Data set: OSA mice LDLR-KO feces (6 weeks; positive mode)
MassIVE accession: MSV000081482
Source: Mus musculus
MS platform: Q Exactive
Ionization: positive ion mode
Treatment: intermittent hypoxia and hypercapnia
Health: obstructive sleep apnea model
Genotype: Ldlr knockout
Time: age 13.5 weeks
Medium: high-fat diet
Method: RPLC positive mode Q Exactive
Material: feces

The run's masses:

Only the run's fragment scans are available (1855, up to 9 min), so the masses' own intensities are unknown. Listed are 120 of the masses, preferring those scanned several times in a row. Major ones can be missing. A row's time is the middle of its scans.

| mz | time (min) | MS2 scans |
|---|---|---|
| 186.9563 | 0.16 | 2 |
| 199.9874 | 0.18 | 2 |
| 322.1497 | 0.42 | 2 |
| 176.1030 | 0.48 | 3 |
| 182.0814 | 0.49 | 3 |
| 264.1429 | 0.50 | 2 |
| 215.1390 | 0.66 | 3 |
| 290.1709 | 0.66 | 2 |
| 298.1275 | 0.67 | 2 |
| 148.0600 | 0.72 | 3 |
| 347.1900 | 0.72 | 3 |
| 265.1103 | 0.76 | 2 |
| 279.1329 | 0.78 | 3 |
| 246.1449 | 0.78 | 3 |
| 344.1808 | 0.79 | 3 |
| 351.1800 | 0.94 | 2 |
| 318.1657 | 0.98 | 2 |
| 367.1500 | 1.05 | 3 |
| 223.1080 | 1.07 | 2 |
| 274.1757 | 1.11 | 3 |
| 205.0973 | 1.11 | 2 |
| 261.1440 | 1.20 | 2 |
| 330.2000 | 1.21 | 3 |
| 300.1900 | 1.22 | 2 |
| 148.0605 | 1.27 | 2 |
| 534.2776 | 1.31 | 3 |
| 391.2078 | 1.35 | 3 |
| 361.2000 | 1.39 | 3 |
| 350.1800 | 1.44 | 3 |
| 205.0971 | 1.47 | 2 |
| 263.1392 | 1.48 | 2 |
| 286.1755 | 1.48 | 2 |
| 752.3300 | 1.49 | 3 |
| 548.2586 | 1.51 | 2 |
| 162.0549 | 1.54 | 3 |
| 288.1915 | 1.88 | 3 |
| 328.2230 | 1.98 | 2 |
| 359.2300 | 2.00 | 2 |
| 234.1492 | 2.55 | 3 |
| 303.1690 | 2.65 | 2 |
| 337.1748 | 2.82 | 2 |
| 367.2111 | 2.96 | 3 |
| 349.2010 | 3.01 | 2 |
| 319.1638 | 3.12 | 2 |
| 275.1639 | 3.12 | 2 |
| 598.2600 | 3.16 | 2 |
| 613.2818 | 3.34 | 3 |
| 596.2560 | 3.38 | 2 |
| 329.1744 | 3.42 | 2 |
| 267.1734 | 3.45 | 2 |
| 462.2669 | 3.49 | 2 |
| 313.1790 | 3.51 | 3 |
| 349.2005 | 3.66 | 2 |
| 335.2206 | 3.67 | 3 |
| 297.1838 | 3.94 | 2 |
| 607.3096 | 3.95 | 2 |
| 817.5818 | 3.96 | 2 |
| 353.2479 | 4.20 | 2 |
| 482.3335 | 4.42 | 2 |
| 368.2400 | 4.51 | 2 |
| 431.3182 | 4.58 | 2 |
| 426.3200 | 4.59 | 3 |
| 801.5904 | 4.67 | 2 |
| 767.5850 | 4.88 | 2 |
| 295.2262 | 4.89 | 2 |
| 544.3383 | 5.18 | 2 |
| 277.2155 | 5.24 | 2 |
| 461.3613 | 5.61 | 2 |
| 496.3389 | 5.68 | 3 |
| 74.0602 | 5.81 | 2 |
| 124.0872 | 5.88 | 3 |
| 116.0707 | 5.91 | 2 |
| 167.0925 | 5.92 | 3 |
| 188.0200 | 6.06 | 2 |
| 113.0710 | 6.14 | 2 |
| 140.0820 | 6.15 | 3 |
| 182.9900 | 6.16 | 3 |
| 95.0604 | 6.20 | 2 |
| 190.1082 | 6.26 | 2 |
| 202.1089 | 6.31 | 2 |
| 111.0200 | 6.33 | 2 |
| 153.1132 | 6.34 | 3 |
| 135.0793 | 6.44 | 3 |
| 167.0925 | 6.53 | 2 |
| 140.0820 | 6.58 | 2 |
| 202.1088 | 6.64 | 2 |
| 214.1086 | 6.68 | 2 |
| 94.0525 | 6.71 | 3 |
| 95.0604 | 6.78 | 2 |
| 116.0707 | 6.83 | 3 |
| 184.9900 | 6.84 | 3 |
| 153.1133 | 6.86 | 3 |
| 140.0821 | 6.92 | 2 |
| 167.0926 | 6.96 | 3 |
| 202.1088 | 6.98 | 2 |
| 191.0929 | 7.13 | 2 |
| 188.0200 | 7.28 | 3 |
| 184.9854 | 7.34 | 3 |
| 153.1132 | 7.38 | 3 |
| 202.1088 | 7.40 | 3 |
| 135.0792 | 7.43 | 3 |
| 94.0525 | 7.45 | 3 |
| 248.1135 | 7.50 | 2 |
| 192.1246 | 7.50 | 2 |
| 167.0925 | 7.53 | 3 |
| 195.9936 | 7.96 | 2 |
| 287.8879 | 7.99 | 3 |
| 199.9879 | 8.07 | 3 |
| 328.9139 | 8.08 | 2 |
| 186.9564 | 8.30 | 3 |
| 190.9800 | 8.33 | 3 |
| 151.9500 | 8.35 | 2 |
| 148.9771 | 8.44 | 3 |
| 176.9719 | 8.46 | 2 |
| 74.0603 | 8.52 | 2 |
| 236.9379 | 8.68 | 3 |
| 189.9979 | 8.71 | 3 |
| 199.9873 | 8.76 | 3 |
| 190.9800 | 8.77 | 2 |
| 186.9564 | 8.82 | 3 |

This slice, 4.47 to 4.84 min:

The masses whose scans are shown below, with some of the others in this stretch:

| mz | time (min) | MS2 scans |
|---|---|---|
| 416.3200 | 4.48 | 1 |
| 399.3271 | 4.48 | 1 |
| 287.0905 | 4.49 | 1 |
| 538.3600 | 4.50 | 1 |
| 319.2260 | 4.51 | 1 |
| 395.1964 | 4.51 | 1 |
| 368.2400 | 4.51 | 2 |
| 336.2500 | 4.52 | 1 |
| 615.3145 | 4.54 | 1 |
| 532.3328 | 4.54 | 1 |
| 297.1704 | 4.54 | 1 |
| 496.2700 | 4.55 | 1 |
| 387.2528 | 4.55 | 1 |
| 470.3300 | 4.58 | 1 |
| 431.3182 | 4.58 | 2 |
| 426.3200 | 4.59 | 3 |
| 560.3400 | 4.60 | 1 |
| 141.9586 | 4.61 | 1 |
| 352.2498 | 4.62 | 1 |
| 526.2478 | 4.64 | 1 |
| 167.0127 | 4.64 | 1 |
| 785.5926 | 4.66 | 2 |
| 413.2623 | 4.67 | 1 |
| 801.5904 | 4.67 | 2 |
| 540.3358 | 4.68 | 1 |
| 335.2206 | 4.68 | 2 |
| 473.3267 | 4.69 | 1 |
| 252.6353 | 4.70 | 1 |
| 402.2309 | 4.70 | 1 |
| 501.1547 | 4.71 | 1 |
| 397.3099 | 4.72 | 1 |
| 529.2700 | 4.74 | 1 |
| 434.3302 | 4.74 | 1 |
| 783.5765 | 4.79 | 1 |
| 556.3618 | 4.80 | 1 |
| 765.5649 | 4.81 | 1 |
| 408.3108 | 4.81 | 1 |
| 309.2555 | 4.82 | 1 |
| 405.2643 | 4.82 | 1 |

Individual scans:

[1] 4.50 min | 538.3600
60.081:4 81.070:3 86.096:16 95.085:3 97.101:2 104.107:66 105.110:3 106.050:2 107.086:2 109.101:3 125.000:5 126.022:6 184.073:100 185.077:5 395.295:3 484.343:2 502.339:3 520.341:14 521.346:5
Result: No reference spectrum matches. No confident formula. Fragments with one fitting formula: 104.107 C5H14NO+, 86.096 C5H12N+. Often a marker: 104.107 (choline); isomers are possible.

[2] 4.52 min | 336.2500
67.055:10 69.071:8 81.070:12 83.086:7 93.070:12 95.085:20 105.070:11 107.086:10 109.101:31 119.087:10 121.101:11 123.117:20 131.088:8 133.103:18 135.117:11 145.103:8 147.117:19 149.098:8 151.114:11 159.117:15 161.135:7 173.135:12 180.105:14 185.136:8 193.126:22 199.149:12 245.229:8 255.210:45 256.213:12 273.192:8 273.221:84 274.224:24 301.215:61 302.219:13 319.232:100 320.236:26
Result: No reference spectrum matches. No confident formula. Fragments with one fitting formula: 135.117 C10H15+, 123.117 C9H15+, 121.101 C9H13+, 109.101 C8H13+, 107.086 C8H11+, 105.070 C8H9+, 95.085 C7H11+, 93.070 C7H9+, 83.086 C6H11+, 81.070 C6H9+, 69.071 C5H9+, 67.055 C5H7+.

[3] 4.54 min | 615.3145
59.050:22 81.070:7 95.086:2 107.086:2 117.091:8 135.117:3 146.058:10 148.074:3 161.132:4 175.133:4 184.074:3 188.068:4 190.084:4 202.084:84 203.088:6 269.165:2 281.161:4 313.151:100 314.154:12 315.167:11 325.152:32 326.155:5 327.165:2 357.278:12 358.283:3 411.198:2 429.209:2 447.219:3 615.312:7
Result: [M+Na]+ of C33H44N4O6; best candidate, uncertain: Urobilinogen, CCC1=C(C)C(Cc2[nH]c(Cc3[nH]c(CC4NC(=O)C(C)=C4CC)c(C)c3CCC(=O)O)c(CCC(=O)O)c2C)NC1=O. Estimated probability 0.54. Class: Tetrapyrroles and derivatives.
Ranked candidates for C33H44N4O6 [M+Na]+: 54% Urobilinogen, CCC1=C(C)C(Cc2[nH]c(Cc3[nH]c(CC4NC(=O)C(C)=C4CC)c(C)c3CCC(=O)O)c(CCC(=O)O)c2C)NC1=O; 16% CCC1=C(C)C(Cc2[nH]c(Cc3[nH]c(CC4NC(=O)C(CC)=C4C)c(C)c3CCC(=O)O)c(CCC(=O)O)c2C)NC1=O; 30% none of these
Peak formulas, by exact mass: 615.312 = C33H44N4NaO6+ (precursor); 202.084 = C10H13NNaO2+; 188.068 = C9H11NNaO2+; 146.058 = C7H9NNaO+; 117.091 = C6H13O2+; 81.070 = C6H9+; 59.050 = C3H7O+

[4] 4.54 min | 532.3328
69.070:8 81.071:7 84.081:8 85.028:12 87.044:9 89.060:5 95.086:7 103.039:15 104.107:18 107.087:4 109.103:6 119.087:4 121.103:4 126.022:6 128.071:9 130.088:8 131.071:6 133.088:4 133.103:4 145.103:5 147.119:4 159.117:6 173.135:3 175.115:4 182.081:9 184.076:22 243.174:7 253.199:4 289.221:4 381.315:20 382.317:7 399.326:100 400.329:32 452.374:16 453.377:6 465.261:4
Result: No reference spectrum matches. No confident formula. Losses from the precursor: SO3 to 452.374. Fragments with one fitting formula: 159.117 C12H15+, 104.107 C5H14NO+, 103.039 C4H7O3+, 95.086 C7H11+, 87.044 C4H7O2+, 85.028 C4H5O2+, 84.081 C5H10N+, 81.071 C6H9+, 69.070 C5H9+. Often a marker: 104.107 (choline); isomers are possible.

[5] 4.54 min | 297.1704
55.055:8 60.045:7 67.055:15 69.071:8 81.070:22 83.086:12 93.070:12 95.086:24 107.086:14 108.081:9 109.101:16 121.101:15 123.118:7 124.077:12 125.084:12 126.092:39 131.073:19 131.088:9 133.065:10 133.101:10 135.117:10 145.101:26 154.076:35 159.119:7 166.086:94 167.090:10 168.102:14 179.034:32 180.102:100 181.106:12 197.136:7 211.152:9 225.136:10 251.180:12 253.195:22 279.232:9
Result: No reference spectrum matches. No confident formula. Fragments with one fitting formula: 145.101 C11H13+, 135.117 C10H15+, 133.101 C10H13+, 121.101 C9H13+, 109.101 C8H13+, 108.081 C7H10N+, 107.086 C8H11+, 95.086 C7H11+, 93.070 C7H9+, 83.086 C6H11+, 81.070 C6H9+, 69.071 C5H9+, 67.055 C5H7+, 60.045 C2H6NO+, 55.055 C4H7+.

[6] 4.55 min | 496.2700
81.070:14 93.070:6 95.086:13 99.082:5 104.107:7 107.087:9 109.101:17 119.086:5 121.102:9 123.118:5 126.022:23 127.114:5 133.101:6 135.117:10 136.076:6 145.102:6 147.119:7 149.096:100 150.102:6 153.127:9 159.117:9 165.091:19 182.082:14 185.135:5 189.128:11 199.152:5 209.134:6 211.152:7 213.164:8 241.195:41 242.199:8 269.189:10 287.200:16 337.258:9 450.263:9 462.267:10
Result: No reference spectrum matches. Ranked ion formulas (unconfirmed): C22H43NO9P+, score 0.10. Fragments with one fitting formula: 159.117 C12H15+, 145.102 C11H13+, 135.117 C10H15+, 133.101 C10H13+, 121.102 C9H13+, 119.086 C9H11+, 109.101 C8H13+, 104.107 C5H14NO+, 99.082 C6H11O+, 95.086 C7H11+, 93.070 C7H9+, 81.070 C6H9+.

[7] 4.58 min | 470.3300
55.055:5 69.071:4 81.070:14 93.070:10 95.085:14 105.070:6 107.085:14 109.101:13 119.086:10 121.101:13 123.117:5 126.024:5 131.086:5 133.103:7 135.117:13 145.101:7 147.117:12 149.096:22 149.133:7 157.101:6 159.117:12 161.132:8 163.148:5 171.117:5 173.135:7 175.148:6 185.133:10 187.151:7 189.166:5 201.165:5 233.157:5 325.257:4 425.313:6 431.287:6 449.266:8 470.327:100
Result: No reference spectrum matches. Ranked ion formulas (unconfirmed): C26H48NO4S+, score 0.74. The first would be C26H47NO4S as [M+H]+. If C26H48NO4S+: fragment formulas: 325.257 C20H37OS+, 233.157 C12H25O2S+, 201.165 C15H21+, 189.166 C11H25S+, 187.151 C11H23S+, 185.133 C14H17+, 175.148 C13H19+, 173.135 C10H21S+, 171.117 C13H15+, 163.148 C12H19+, 161.132 C12H17+, 159.117 C12H15+, 157.101 C12H13+, 149.133 C11H17+, 149.096 C10H13O+, 147.117 C11H15+, 145.101 C11H13+, 135.117 C10H15+, 131.086 C10H11+, 123.117 C9H15+, 121.101 C9H13+, 119.086 C9H11+, 109.101 C8H13+, 107.085 C8H11+, 105.070 C8H9+, 95.085 C7H11+, 93.070 C7H9+, 81.070 C6H9+, 69.071 C5H9+, 55.055 C4H7+.

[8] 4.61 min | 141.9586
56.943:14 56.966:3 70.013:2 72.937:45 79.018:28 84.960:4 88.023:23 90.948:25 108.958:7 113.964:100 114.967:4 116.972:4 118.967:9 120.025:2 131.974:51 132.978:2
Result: Likely inorganic or metal-containing ion. Estimated probability 0.80.

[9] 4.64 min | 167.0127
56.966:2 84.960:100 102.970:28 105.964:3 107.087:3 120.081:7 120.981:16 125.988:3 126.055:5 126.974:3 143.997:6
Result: Probably not a sample metabolite as such: calcium adduct ion, CaC5H7N2O2+. A better scan would help confirm this. Estimated probability 0.84.

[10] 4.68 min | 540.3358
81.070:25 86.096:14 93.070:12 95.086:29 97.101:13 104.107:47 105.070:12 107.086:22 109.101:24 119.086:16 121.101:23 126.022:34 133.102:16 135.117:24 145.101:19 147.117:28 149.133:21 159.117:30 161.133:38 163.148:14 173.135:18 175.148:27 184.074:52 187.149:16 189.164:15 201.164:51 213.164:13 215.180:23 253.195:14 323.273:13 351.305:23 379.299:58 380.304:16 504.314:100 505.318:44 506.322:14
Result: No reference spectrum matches. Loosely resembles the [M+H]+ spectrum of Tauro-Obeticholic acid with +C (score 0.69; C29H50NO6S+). Ranked ion formulas (unconfirmed): C29H50NO6S+, score 0.52. The first would be C29H49NO6S as [M+H]+. If C29H50NO6S+: fragments: 504.314 C29H46NO4S+, 379.299 C27H39O+, 351.305 C26H39+, 323.273 C24H35+, 253.195 C19H25+, 215.180 C16H23+, 213.164 C16H21+, 201.164 C15H21+, 189.164 C14H21+, 187.149 C14H19+, 175.148 C13H19+, 173.135 C10H21S+, 163.148 C12H19+, 161.133 C12H17+, 159.117 C12H15+, 149.133 C11H17+, 147.117 C11H15+, 145.101 C11H13+, 135.117 C10H15+, 133.102 C10H13+, 126.022 C2H8NO3S+, 121.101 C9H13+, 119.086 C9H11+, 109.101 C8H13+, 107.086 C8H11+, 105.070 C8H9+, 104.107 C5H14NO+, 97.101 C7H13+, 95.086 C7H11+, 93.070 C7H9+, 86.096 C5H12N+, 81.070 C6H9+. Losses from the precursor: 2 H2O to 504.314.

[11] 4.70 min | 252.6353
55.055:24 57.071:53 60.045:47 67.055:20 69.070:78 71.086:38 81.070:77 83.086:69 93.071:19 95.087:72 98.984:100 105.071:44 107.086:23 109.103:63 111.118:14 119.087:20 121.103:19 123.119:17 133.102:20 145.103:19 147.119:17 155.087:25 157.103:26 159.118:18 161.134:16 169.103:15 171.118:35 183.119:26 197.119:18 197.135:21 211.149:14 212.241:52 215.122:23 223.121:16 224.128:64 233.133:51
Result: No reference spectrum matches. No confident formula.

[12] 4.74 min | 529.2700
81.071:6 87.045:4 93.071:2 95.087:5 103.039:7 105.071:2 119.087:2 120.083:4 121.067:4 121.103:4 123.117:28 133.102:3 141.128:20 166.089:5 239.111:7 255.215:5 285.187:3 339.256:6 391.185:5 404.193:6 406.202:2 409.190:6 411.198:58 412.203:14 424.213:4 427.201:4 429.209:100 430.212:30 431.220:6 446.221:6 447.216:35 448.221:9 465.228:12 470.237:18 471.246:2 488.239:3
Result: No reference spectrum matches. No confident formula. Fragments with one fitting formula: 123.117 C9H15+, 103.039 C4H7O3+, 81.071 C6H9+.

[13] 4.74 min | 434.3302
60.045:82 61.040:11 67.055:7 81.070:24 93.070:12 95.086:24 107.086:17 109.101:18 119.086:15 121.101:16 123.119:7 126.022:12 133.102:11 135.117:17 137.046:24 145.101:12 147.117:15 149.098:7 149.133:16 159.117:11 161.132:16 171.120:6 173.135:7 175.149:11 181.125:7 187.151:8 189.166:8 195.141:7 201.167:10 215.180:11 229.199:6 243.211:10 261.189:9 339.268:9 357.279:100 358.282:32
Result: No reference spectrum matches. No confident formula. Fragments with one fitting formula: 161.132 C12H17+, 159.117 C12H15+, 149.133 C11H17+, 147.117 C11H15+, 145.101 C11H13+, 135.117 C10H15+, 133.102 C10H13+, 121.101 C9H13+, 119.086 C9H11+, 109.101 C8H13+, 107.086 C8H11+, 95.086 C7H11+, 93.070 C7H9+, 81.070 C6H9+, 67.055 C5H7+, 60.045 C2H6NO+.

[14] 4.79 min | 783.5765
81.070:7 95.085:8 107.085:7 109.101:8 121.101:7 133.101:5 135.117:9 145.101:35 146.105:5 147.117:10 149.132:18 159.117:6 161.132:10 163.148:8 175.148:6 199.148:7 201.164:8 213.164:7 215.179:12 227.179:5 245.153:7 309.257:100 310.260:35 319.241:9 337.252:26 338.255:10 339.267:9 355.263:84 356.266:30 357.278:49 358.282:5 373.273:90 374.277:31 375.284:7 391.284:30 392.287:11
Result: Tentative composition C48H79O8+. Estimated probability 0.59.
Ranked candidates for C48H78O8 [M+H]+: 29% CC(CCC(=O)OC1CCC2(C)C(C1)CC(O)C1C2CC(O)C2(C)C(C(C)CCC(=O)O)CCC12)C1CCC2C3CCC4CC(O)CCC4(C)C3CC(O)C12C; 14% CC(CCC(=O)O)C1CCC2C3C(O)CC4CC(OC(=O)CCC(C)C5CCC6C7C(O)CC8CC(O)CCC8(C)C7CC(O)C56C)CCC4(C)C3CCC12C; 4% CC(CCC(=O)OC1CCC2(C)C(C1)CC(O)C1C2CC(O)C2(C)C(C(C)CCC(=O)O)CCC12)C1CCC2C3C(O)CC4CC(O)CCC4(C)C3CCC12C; 53% none of these
Peak formulas, by exact mass: 391.284 = C24H39O4+; 373.273 = C24H37O3+; 357.278 = C24H37O2+; 355.263 = C24H35O2+; 339.267 = C24H35O+; 337.252 = C24H33O+; 319.241 = C24H31+; 309.257 = C23H33+; 245.153 = C16H21O2+; 227.179 = C17H23+; 215.179 = C16H23+; 213.164 = C16H21+; 201.164 = C15H21+; 199.148 = C15H19+; 175.148 = C13H19+; 163.148 = C12H19+; 161.132 = C12H17+; 159.117 = C12H15+; 149.132 = C11H17+; 147.117 = C11H15+; 145.101 = C11H13+; 135.117 = C10H15+; 133.101 = C10H13+; 121.101 = C9H13+; 109.101 = C8H13+; 107.085 = C8H11+; 95.085 = C7H11+; 81.070 = C6H9+

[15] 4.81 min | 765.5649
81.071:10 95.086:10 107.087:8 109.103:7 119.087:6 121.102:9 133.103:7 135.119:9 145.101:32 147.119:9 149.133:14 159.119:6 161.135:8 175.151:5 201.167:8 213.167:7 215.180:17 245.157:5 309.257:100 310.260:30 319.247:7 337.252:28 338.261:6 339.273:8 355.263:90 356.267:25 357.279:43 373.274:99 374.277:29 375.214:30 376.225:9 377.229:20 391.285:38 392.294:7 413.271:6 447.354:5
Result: Tentative composition C48H77O7+. Estimated probability 0.66.
Ranked candidates for C48H76O7 [M+H]+: 29% CC(CCC(=O)OC1CCC2(C)C(CCC3C2CC(O)C2(C)C(C(C)CCC(=O)O)CCC32)C1)C1CCC2C3CCC4CC(O)CCC4(C)C3CC(=O)C12C; 4% CC(CCC(=O)O)C1CCC2C3C(O)CC4CC(OC(=O)CCC(C)C5CCC6C7CCC8CC(O)CCC8(C)C7CC(=O)C56C)CCC4(C)C3CCC12C (in silico); 67% none of these
Peak formulas, by exact mass: 413.271 = C26H37O4+; 391.285 = C24H39O4+; 375.214 = C22H31O5+; 373.274 = C24H37O3+; 357.279 = C24H37O2+; 355.263 = C24H35O2+; 337.252 = C24H33O+; 319.247 = C17H35O5+; 309.257 = C23H33+; 215.180 = C16H23+; 149.133 = C11H17+; 145.101 = C11H13+; 121.102 = C9H13+; 95.086 = C7H11+; 81.071 = C6H9+

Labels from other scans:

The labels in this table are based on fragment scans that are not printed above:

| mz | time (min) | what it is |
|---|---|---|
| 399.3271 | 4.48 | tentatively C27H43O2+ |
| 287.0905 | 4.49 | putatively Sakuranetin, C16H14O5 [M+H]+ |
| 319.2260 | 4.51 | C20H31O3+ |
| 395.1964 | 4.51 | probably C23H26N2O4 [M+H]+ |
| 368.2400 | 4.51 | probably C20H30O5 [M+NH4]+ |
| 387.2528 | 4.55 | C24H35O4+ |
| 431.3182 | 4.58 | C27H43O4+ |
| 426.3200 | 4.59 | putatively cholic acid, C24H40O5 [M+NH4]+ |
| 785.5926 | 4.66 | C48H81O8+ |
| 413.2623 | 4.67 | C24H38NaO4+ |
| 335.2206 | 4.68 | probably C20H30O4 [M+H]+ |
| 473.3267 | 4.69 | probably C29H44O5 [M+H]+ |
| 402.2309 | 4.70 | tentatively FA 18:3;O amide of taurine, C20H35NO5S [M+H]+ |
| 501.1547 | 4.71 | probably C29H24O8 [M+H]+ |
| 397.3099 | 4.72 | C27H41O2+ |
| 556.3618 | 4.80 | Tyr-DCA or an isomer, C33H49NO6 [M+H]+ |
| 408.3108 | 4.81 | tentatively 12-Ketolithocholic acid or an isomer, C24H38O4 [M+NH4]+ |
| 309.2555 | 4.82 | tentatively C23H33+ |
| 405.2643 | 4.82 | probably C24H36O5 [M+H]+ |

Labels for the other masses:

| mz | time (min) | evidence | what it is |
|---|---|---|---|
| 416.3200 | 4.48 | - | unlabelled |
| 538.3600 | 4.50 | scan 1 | unlabelled |
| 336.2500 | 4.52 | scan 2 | unlabelled |
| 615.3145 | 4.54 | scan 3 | tentatively Urobilinogen, C33H44N4O6 [M+Na]+ |
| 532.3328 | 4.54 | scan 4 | unlabelled |
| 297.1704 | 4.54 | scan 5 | unlabelled |
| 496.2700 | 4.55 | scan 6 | unlabelled |
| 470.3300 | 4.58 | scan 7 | unlabelled |
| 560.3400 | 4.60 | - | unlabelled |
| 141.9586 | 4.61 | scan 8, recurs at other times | probably an inorganic or metal-containing ion (perhaps background, or a peak's tail) |
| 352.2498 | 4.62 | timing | probably [M+NH4]+ of the molecule that gives 335.2206 (C20H30O4) |
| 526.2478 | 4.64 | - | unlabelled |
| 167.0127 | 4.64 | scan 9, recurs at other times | probably a calcium adduct ion (perhaps background, or a peak's tail) |
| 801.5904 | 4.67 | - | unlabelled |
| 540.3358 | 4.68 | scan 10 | unlabelled |
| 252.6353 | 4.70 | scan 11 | unlabelled |
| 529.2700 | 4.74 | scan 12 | unlabelled |
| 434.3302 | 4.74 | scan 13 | unlabelled |
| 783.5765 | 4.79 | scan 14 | tentatively C48H79O8+ |
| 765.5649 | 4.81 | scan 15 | tentatively C48H77O7+ |

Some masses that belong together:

- At 4.68 min, 2 masses probably come from one molecule, C20H30O4: 335.2206 [M+H]+ and 352.2498 [M+NH4]+.